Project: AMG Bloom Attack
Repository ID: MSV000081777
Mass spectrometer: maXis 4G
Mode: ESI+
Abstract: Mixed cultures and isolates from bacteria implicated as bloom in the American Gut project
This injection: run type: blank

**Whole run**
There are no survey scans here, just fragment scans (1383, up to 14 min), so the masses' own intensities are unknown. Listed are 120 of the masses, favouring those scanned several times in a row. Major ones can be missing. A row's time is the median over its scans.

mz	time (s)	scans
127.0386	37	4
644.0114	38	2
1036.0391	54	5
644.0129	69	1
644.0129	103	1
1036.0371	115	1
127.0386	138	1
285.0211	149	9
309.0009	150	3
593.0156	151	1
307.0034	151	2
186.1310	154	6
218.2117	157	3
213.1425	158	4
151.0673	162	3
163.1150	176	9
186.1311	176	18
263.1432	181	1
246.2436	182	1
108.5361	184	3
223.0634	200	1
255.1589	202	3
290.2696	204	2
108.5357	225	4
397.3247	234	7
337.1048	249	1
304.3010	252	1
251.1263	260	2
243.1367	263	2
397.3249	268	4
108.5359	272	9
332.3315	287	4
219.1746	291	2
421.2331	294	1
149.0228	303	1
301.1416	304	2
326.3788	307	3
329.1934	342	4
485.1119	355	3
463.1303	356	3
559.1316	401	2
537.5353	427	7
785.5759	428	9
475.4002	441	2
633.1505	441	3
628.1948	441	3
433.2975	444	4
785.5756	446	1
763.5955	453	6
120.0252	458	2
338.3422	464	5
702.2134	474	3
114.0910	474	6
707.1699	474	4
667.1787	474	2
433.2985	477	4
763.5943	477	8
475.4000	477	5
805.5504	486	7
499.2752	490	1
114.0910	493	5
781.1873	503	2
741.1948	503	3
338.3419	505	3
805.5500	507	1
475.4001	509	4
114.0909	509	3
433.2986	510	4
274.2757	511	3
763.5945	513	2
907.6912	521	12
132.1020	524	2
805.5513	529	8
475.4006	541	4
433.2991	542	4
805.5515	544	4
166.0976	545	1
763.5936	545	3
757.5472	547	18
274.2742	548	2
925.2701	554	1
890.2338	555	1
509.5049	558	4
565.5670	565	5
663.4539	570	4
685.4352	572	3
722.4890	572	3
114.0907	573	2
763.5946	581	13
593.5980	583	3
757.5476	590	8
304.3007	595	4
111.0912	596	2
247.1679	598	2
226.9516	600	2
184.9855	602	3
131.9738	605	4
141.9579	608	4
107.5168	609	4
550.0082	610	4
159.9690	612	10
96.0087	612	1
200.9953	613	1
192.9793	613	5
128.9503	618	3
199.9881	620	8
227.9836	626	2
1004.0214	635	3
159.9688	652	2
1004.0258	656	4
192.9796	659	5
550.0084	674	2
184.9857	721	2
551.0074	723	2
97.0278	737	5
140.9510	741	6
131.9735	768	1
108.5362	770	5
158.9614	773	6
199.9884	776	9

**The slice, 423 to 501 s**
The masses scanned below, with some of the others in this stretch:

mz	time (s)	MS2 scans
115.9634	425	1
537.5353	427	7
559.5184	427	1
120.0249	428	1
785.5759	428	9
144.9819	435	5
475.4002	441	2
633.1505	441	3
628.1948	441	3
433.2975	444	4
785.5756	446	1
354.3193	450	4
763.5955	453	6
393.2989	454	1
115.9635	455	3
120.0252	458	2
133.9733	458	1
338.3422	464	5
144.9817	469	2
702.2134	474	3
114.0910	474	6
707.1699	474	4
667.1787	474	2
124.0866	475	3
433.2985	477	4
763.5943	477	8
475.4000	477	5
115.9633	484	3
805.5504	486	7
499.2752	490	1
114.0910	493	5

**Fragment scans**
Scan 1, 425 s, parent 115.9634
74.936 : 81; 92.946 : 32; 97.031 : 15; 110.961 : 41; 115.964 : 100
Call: Reads as inorganic or metal-containing ion. A better scan would help confirm this. (p = 0.78)

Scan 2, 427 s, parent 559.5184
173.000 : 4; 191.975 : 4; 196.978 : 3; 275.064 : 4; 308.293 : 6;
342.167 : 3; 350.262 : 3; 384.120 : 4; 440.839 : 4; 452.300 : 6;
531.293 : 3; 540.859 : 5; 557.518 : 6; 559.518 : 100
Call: Tentative composition C34H68N2NaO2+. Another ion of the same compound would help confirm this.

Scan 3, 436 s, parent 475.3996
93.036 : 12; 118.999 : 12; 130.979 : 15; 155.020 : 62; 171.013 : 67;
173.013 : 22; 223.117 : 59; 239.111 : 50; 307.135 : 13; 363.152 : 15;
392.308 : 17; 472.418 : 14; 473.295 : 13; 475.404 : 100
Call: Unknown.

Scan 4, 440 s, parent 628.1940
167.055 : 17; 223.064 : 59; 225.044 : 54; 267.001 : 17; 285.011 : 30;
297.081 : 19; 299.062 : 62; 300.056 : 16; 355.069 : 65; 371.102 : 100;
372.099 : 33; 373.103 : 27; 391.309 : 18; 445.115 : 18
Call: Reads as siloxane background ion. A better scan would help confirm this. (p = 0.93)

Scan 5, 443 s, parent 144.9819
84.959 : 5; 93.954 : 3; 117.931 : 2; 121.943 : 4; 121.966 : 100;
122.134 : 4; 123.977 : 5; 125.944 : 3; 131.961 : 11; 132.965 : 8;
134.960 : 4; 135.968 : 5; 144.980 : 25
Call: Tentative composition C5H2N2NaS+. A better scan would help confirm this. Much of the strong signal is not assigned to this ion.

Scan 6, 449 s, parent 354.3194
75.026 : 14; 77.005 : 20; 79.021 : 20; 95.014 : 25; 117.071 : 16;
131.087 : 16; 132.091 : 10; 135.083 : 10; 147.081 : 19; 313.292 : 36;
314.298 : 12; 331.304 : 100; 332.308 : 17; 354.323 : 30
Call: No annotation.

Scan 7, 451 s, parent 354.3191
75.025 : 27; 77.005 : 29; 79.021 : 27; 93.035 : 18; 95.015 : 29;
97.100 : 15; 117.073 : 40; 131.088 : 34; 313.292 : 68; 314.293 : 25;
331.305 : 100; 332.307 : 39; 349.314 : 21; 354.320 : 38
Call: Not annotated.

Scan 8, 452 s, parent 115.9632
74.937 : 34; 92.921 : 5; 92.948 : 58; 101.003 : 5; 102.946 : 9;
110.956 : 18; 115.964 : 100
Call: Reads as inorganic or metal-containing ion. (p = 0.80)

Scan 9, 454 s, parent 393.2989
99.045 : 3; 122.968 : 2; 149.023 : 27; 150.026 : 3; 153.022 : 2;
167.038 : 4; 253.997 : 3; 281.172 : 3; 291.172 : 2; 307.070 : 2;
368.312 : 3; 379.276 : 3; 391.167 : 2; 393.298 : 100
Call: Tentative composition C22H42NaO4+. This spectrum alone may not be enough to confirm it.

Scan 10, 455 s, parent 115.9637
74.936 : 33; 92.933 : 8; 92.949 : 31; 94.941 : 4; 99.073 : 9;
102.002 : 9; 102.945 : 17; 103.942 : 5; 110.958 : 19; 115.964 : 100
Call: Reads as inorganic or metal-containing ion. (p = 0.80)

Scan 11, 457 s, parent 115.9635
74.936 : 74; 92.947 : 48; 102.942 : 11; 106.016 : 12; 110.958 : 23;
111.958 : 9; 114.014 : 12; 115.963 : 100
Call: Reads as inorganic or metal-containing ion. (p = 0.80)

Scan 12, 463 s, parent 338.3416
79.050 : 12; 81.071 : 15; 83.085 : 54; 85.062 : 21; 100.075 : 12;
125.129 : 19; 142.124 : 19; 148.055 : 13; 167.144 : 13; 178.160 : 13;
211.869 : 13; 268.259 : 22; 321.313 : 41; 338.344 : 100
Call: C22H44NO+; most likely C22H43NO as [M+H]+. No structure assigned.

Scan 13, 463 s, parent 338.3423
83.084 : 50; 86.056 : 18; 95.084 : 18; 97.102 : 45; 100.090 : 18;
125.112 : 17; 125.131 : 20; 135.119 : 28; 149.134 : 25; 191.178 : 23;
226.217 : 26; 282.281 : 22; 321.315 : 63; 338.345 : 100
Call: Losses from the precursor: NH3 to 321.315, C4H8 to 282.281. Ranked ion formulas (unconfirmed): C22H44NO+ 0.80. If right, neutral C22H43NO, [M+H]+. If C22H44NO+: peaks explained: 321.315 C22H41O+, 282.281 C18H36NO+, 226.217 C14H28NO+, 149.134 C11H17+, 125.131 C9H17+, 97.102 C7H13+, 95.084 C7H11+, 83.084 C6H11+.

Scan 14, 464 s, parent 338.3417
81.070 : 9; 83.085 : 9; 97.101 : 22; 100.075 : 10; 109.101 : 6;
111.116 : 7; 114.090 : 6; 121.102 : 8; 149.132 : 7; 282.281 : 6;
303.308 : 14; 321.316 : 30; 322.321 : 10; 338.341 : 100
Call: A weak lead: FA 22:1 amide, C22H43NO, [M+H]+. (p = 0.60).
Assigned peaks: m/z 338.341 precursor | m/z 321.316 C22H41O+ loss of NH3 | m/z 149.132 C11H17+ | m/z 121.102 C9H13+ | m/z 114.090 C6H12NO+ | m/z 111.116 C8H15+ | m/z 109.101 C8H13+ | m/z 100.075 C5H10NO+ | m/z 97.101 C7H13+ | m/z 83.085 C6H11+ | m/z 81.070 C6H9+

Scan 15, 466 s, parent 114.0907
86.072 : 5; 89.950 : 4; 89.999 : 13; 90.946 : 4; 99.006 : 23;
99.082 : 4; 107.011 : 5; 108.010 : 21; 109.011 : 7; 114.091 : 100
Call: Composition C6H12NO+; not identified further.

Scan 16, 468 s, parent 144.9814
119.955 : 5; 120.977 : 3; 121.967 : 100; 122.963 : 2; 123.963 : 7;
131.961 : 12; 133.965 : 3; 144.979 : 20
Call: Reads as inorganic or metal-containing ion. (p = 0.80)

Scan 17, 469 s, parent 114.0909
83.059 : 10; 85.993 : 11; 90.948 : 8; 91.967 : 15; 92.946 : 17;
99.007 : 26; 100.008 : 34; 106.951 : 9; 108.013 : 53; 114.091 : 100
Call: Composition C6H12NO+; not identified further. A better scan would help confirm this. Much of the strong signal is not assigned to this ion.

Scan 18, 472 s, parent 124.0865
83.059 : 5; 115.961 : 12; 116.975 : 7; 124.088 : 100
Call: Composition C6H10N3+; not identified further. A better scan would help confirm this.

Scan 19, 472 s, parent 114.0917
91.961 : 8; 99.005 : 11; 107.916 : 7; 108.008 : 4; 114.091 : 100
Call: Tentative composition C6H12NO+.

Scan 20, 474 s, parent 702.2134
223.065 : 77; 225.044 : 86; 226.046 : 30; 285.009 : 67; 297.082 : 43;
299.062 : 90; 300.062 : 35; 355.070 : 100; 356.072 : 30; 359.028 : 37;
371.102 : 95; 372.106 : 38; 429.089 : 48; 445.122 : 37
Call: Reads as siloxane background ion. (p = 0.95)

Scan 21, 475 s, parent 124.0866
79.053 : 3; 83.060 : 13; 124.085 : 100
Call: Composition C6H10N3+; not identified further. A better scan would help confirm this. (p = 0.97).
Assigned peaks: m/z 124.085 precursor | m/z 83.060 C4H7N2+ loss of C2H3N

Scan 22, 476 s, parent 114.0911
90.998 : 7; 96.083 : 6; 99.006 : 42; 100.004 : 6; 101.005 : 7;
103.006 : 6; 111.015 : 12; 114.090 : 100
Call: Tentative composition C6H12NO+.

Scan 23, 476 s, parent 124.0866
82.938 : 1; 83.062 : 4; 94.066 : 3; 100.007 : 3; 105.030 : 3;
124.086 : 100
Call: Tentative composition C6H10N3+.

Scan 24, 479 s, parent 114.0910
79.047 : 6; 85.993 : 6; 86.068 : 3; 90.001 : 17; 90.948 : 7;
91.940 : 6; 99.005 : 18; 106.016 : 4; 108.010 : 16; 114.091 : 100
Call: Tentative composition C6H12NO+.

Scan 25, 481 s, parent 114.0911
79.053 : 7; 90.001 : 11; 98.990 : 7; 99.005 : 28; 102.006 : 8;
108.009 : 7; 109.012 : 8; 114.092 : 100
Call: Tentative composition C6H12NO+.

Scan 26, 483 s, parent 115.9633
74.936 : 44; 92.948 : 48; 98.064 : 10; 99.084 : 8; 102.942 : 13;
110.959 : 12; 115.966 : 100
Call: Reads as inorganic or metal-containing ion. (p = 0.80)

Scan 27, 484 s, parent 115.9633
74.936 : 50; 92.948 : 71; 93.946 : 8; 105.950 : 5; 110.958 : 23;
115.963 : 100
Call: Reads as inorganic or metal-containing ion. (p = 0.80)

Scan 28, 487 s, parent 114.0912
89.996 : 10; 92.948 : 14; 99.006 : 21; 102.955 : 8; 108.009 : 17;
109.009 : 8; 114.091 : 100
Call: Tentative composition C6H12NO+.

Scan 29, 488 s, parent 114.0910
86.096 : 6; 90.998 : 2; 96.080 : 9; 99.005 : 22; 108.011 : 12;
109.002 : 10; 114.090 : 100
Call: Tentative composition C6H12NO+. A better scan would help confirm this.

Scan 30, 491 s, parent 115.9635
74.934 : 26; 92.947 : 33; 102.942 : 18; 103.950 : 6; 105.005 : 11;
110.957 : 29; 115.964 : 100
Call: Reads as inorganic or metal-containing ion. A better scan would help confirm this. (p = 0.73)

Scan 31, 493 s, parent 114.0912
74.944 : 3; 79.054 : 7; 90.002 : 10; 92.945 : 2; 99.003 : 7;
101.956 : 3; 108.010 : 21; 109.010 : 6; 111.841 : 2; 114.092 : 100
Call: Tentative composition C6H12NO+.

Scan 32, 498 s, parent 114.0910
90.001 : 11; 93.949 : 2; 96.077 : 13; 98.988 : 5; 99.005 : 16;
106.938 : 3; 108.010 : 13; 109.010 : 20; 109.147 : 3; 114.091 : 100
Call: Tentative composition C6H12NO+.

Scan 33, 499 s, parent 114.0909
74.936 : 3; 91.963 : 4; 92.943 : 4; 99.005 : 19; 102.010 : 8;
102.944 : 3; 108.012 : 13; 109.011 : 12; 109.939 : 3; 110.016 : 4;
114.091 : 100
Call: Tentative composition C6H12NO+.

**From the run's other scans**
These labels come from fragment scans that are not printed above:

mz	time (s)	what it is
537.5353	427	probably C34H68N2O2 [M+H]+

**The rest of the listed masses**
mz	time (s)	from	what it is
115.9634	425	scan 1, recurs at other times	probably an inorganic or metal-containing ion (perhaps background, or a peak's tail)
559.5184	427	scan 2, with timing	probably [M+Na]+ of the molecule that gives 537.5353 (C34H68N2O2)
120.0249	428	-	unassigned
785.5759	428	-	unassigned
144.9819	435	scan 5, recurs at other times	tentatively C5H2N2NaS+ (the spectrum may be mixed) (perhaps background, or a peak's tail)
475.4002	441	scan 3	unassigned
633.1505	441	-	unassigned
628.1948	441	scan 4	probably a siloxane background ion
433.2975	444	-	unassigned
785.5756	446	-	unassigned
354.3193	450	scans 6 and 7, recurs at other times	unassigned (perhaps background, or a peak's tail)
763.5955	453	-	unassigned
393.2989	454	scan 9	tentatively C22H42NaO4+
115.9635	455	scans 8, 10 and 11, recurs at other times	probably an inorganic or metal-containing ion (perhaps background, or a peak's tail)
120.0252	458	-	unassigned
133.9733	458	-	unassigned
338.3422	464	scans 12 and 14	tentatively FA 22:1 amide, C22H43NO [M+H]+, usually a lab contaminant
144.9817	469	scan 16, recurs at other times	probably an inorganic or metal-containing ion (perhaps background, or a peak's tail)
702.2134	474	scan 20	probably a siloxane background ion
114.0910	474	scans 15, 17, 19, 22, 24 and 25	probably C6H12NO+
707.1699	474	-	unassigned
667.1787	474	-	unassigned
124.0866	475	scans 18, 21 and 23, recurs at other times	probably C6H10N3+ (perhaps background, or a peak's tail)
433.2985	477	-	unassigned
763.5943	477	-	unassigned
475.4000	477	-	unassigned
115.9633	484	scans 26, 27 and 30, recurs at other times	probably an inorganic or metal-containing ion (perhaps background, or a peak's tail)
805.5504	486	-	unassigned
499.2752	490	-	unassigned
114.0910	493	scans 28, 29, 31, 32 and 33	tentatively C6H12NO+

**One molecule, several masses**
- At 427 s, 2 masses probably come from one molecule, C34H68N2O2: 537.5353 [M+H]+ and 559.5184 [M+Na]+.